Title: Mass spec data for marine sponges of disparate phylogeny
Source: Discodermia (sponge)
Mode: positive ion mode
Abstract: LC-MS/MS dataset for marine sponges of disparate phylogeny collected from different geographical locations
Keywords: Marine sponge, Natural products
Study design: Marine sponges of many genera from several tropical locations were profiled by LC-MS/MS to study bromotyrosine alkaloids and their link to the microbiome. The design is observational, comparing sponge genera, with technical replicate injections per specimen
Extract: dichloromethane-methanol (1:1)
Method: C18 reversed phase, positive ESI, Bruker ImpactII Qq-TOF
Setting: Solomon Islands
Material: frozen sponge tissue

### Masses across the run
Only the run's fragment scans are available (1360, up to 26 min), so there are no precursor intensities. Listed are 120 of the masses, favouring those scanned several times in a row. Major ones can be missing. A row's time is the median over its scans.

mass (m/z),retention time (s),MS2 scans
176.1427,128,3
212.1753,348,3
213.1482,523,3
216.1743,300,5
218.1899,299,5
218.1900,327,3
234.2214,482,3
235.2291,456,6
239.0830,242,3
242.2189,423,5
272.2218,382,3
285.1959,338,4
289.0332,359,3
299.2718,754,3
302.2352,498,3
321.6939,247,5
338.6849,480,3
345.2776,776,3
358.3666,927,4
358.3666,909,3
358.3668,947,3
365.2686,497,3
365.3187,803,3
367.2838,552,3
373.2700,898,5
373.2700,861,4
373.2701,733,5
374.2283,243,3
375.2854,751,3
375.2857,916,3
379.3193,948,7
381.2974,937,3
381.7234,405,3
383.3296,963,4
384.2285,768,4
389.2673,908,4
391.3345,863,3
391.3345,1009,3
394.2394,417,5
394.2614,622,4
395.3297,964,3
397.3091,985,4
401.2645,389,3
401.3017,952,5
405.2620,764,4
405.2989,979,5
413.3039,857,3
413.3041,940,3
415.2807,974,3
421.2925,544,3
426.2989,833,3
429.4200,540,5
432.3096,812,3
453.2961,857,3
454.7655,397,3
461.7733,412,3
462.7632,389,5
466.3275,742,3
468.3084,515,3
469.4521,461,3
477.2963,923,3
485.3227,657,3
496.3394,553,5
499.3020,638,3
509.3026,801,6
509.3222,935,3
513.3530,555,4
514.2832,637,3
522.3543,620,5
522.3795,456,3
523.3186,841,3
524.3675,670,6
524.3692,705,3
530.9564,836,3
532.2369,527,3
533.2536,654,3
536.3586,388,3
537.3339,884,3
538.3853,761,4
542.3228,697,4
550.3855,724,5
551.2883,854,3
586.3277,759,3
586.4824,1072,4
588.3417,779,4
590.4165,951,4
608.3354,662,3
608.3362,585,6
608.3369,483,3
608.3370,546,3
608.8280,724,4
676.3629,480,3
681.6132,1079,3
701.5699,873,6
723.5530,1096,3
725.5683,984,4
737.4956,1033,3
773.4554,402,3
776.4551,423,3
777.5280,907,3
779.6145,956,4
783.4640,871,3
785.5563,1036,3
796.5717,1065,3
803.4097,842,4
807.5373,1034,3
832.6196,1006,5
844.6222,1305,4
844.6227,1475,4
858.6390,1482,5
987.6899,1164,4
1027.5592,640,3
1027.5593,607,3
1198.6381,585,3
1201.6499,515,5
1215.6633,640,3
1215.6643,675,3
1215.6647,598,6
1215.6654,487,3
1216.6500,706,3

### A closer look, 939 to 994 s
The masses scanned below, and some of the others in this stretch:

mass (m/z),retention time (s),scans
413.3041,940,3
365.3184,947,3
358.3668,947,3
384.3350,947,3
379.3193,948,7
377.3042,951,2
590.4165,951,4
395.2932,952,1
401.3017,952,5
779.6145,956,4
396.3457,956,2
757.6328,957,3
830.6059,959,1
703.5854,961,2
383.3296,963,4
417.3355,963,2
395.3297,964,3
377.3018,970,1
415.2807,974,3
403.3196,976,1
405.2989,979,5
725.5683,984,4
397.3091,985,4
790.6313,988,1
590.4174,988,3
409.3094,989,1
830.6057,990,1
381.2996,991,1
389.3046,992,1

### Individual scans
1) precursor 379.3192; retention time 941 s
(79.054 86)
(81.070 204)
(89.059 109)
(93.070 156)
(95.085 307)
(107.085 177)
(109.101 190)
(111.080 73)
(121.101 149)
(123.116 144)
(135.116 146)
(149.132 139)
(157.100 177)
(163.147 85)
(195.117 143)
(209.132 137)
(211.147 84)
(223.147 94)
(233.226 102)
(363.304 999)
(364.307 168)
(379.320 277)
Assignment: Likely formula C24H42O3 ([M+H]+, ion C24H43O3+). This scan alone may not settle the call. Estimated probability 0.89.

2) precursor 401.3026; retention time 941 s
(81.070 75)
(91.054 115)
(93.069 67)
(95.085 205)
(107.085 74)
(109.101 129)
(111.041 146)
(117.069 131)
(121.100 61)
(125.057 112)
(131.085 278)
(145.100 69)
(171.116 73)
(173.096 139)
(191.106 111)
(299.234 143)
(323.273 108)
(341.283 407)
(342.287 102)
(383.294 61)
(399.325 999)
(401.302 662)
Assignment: Appears at about the same time as scan 1, and together they fit one molecule, C24H42O3, as [M+H]+ there and [M+Na]+ here. The ion is then C24H42NaO3+.

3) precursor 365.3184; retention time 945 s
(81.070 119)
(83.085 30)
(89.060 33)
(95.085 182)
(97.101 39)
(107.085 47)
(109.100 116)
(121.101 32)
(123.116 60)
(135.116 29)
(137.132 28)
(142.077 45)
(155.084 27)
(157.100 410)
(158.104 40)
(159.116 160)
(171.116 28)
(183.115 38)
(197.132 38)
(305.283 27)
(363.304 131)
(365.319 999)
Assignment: Assigned ions: 159.116 C12H15+, 157.100 C12H13+, 123.116 C9H15+, 109.100 C8H13+, 95.085 C7H11+, 81.070 C6H9+. Ion formula probably C27H41+. Estimated probability 0.78.

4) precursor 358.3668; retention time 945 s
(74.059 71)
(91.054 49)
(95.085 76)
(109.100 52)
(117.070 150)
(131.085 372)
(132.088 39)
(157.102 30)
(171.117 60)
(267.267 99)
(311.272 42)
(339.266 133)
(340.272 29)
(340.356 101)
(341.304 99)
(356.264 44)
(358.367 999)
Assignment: Composition C22H48NO2+; not identified further. This scan alone may not settle the call.

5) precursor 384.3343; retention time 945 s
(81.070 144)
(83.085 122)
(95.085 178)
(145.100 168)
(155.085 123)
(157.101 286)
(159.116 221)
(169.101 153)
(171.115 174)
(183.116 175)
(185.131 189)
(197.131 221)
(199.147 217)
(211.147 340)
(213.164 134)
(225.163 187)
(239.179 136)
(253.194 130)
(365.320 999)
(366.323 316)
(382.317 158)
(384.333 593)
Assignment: Ion formula probably C27H43O+. The selected precursor is its M+1 isotope peak. Estimated probability 0.89.

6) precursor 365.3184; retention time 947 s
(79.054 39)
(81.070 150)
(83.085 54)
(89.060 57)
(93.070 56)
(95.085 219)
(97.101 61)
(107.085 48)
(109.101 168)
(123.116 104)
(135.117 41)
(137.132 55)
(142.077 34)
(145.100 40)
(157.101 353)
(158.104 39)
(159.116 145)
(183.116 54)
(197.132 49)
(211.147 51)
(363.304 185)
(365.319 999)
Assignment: Fragment formulas: 157.101 C12H13+, 109.101 C8H13+, 95.085 C7H11+. Likely formula C27H44O2 ([M+H-2H2O]+, ion C27H41+). Estimated probability 0.76. Class: Steroids and steroid derivatives.

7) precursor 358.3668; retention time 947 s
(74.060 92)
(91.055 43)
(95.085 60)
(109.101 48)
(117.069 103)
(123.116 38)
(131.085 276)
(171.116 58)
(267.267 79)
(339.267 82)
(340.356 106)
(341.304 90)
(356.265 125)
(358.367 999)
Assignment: Composition C22H48NO2+; not identified further. This scan alone may not settle the call.

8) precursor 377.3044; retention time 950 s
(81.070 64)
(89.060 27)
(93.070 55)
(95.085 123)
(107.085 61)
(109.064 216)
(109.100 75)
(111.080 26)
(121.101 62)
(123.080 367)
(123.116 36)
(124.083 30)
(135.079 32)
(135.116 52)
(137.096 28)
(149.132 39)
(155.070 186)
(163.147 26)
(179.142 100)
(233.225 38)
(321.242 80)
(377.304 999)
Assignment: Fragments: 155.070 C8H11O3+, 123.080 C8H11O+, 109.064 C7H9O+. Likely formula C24H40O3 ([M+H]+, ion C24H41O3+). Estimated probability 0.80. Class: Fatty Acyls.
Candidates for C24H40O3 [M+H]+, with the chance of each: CCCCCc1oc(C=CCCCCCCCCC(=O)OCC)c(C)c1C (in silico) 16%; none of these 84%

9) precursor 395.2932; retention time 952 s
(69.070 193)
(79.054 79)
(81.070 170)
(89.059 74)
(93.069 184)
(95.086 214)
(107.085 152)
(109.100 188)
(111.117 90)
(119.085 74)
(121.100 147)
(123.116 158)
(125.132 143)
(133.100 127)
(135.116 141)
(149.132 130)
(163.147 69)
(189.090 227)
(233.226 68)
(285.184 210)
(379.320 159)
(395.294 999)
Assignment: Candidate ion formulas, none certain: C27H39O2+ 0.72. Under C27H39O2+: fragment formulas: 285.184 C19H25O2+, 189.090 C12H13O2+, 109.100 C8H13+, 95.086 C7H11+, 93.069 C7H9+, 69.070 C5H9+.

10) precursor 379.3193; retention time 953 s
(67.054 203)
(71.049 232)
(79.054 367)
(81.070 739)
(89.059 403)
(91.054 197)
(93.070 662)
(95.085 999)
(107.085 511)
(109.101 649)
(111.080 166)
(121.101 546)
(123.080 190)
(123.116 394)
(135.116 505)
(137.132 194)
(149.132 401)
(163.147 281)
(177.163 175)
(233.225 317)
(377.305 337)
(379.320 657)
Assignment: Peaks explained: 95.085 C7H11+, 93.070 C7H9+, 81.070 C6H9+. Ion formula probably C24H43O3+. Estimated probability 0.76.

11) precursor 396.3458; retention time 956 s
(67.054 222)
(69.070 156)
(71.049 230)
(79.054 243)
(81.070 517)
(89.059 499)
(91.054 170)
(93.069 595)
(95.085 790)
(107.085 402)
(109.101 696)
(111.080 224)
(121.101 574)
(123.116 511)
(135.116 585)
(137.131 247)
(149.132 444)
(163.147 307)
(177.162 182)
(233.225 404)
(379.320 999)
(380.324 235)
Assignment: Composition C24H46NO3+; not identified further. Estimated probability 1.00.

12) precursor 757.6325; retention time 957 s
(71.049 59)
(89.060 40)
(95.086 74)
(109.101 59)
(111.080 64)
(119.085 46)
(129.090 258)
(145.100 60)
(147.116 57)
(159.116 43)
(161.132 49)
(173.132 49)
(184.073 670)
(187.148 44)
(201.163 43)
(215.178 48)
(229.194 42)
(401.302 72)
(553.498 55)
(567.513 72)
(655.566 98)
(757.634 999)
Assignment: Low-mass fragments fit 161.132 C12H17+, 147.116 C11H15+, 145.100 C11H13+, 109.101 C8H13+, 95.086 C7H11+.

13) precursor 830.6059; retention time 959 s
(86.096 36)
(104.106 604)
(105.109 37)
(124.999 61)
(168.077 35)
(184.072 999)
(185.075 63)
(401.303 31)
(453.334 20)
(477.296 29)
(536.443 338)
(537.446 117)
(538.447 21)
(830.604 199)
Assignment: Ion formula probably C49H85NO7P+. Estimated probability 0.66.

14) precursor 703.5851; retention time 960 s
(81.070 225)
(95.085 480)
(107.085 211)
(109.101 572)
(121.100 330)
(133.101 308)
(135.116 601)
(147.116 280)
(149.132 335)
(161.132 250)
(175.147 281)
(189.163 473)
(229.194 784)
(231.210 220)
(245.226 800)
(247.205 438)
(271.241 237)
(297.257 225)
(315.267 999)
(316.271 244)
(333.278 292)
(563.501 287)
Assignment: Candidate ion formulas, none certain: C44H79O6+ 0.63. The first would be C44H78O6 as [M+H]+. Under C44H79O6+: fragment formulas: 315.267 C22H35O+, 245.226 C18H29+, 229.194 C17H25+.

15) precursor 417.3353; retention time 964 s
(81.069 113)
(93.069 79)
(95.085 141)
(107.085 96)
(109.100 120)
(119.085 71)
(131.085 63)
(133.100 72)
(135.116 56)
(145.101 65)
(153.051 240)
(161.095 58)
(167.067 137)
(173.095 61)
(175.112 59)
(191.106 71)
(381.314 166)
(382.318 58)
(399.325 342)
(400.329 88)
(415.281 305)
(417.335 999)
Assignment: Assigned product ions: 399.325 C27H43O2+, 381.314 C27H41O+. Composition C27H45O3+; not identified further. Estimated probability 0.99.
Candidates for C27H44O3 [M+H]+, with the chance of each: CC(C)CCCC(C)C1CCC2C3=CC(=O)C4CC(O)C(O)CC4(C)C3CCC21C 16%; CCCCCCCCC1CCC2C1(C)CCC1C23C=CC2(CC(O)CCC12C)OO3 5%; 5alpha,8alpha-epidioxycholest-6-en-3beta-ol, CC(C)CCCC(C)C1CCC2C1(C)CCC1C23C=CC2(CC(O)CCC12C)OO3 4%; none of these 75%

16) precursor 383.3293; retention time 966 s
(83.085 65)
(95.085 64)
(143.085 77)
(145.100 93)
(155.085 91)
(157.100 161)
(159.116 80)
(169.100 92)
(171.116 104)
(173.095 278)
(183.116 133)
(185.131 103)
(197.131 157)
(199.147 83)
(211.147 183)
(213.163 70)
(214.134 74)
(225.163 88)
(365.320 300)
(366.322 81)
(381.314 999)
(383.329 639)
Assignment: Peaks explained: 365.320 C27H41+, 211.147 C16H19+, 173.095 C12H13O+. Composition C27H43O+; not identified further. Estimated probability 0.99. Class: Steroids and steroid derivatives.

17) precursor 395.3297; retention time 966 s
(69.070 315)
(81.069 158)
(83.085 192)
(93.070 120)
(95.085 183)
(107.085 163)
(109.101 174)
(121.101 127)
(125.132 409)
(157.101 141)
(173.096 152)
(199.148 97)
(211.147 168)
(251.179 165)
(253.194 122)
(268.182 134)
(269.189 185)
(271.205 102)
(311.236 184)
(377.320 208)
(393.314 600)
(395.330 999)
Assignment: Fragments: 125.132 C9H17+, 69.070 C5H9+. Composition C28H43O+; not identified further. Estimated probability 1.00. Class: Steroids and steroid derivatives.

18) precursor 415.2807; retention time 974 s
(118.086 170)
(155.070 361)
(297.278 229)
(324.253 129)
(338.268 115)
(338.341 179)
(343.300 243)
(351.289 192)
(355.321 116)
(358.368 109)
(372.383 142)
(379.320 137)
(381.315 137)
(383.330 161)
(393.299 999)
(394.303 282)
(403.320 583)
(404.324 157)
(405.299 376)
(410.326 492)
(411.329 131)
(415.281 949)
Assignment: Fragment formulas: 351.289 C22H39O3+, 297.278 C19H37O2+, 155.070 C8H11O3+. Ion formula probably C24H40NaO4+. Some main peaks are unassigned, so the spectrum may be mixed.

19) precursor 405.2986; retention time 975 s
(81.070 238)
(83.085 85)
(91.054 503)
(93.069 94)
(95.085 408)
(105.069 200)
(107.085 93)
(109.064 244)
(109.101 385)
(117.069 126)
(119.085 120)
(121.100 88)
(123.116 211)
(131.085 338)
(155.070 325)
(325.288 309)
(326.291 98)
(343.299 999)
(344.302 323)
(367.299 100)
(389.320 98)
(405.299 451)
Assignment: Candidate ion formulas, none certain: C25H41O4+ 0.64. Low-mass fragments fit 131.085 C10H11+, 109.101 C8H13+, 95.085 C7H11+, 91.054 C7H7+, 81.070 C6H9+. Often a marker: 91.054 (benzyl or tropylium); isomers are possible.

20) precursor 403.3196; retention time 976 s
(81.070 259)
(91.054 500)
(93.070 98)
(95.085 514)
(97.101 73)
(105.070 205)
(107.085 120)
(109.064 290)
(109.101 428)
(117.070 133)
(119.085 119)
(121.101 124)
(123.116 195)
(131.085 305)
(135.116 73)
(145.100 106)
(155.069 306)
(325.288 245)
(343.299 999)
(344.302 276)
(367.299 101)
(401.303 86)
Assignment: Ion formula probably C26H43O3+. This scan alone may not settle the call. Estimated probability 0.88.

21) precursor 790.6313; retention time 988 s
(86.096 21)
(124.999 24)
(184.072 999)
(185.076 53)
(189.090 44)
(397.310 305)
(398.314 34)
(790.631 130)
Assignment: Assigned ions: 397.310 C27H41O2+, 189.090 C12H13O2+, 184.072 C5H15NO4P+. phosphatidylcholine; PC 36:0; C44H88NO8P; [M+H]+.

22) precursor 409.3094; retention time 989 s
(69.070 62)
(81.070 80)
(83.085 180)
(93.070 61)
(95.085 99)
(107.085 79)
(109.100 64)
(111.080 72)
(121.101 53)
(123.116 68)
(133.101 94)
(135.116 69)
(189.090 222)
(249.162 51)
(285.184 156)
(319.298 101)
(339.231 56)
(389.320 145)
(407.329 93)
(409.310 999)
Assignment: Candidate ion formulas, none certain: C28H41O2+ 0.74. Low-mass fragments fit 133.101 C10H13+, 107.085 C8H11+, 95.085 C7H11+, 83.085 C6H11+, 81.070 C6H9+.

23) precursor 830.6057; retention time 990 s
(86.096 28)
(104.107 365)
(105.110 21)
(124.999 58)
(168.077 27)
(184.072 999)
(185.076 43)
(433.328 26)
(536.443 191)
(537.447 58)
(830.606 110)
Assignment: Peaks explained: 184.072 C5H15NO4P+, 124.999 C2H6O4P+, 104.107 C5H14NO+. Ion formula probably C49H85NO7P+. Estimated probability 0.66.

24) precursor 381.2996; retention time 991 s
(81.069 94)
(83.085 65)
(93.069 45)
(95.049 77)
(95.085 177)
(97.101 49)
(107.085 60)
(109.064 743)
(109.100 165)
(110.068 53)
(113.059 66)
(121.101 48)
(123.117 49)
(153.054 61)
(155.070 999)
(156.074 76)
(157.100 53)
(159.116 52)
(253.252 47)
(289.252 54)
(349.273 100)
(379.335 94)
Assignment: Fragments: 155.070 C8H11O3+, 109.100 C8H13+, 109.064 C7H9O+, 95.085 C7H11+. Likely formula C23H40O4 ([M+H]+, ion C23H41O4+). Estimated probability 0.82.

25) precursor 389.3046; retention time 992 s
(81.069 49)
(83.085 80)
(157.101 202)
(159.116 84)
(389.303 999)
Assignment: Peaks explained: 159.116 C12H15+, 157.101 C12H13+. Ion formula probably C25H41O3+. Estimated probability 0.89.
Candidates for C25H40O3 [M+H]+, with the chance of each: 1alpha-Hydroxy-21-nor-20-oxavitamin D3, C=C1C(=CC=C2CCCC3(C)C(OCCCC(C)C)CCC23)CC(O)CC1O 26%; CCCCOC1CC2C(CC3C4CC=C5CC(O)CCC5(C)C4CCC23C)O1 9%; COC(=O)CCCCC1CCC2C3CC=C4CC(O)CCC4(C)C3CCC12C 8%; COC(=O)CCC(C)C1CCC2C3CC=C4CC(O)CCC4(C)C3CCC12C 7%; C=C1C(=CC=C2CCCC3(C)C2CCC3C(C)CCCCO)CC(O)CC1O 7%; none of these 43%

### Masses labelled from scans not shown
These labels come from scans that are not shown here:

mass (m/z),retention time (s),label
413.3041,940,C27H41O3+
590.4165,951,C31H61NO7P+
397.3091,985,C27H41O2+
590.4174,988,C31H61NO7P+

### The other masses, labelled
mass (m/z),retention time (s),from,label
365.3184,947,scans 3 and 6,probably C27H44O2 [M+H-2H2O]+
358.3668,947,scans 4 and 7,probably C22H48NO2+
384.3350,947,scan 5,perhaps an isotope peak of C27H43O+
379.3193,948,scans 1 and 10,probably C24H42O3 [M+H]+
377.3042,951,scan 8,probably C24H40O3 [M+H]+
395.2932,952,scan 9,no label
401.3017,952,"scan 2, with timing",probably [M+Na]+ of the molecule that gives 379.3193 (C24H42O3)
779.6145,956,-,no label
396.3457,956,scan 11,C24H46NO3+
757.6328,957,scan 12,no label
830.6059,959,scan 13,tentatively C49H85NO7P+
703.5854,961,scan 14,no label
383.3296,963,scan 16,C27H43O+
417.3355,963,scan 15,C27H45O3+
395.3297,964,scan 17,C28H43O+
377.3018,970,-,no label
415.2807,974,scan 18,tentatively C24H40NaO4+ (the spectrum may be mixed)
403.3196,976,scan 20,tentatively C26H43O3+
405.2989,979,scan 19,no label
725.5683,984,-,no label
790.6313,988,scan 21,"PC 36:0, C44H88NO8P [M+H]+"
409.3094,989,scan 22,no label
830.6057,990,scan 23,tentatively C49H85NO7P+
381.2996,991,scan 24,probably C23H40O4 [M+H]+
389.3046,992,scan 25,tentatively C25H41O3+

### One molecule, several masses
- At 948 s, 2 masses probably come from one molecule, C24H42O3: 379.3193 [M+H]+ and 401.3017 [M+Na]+.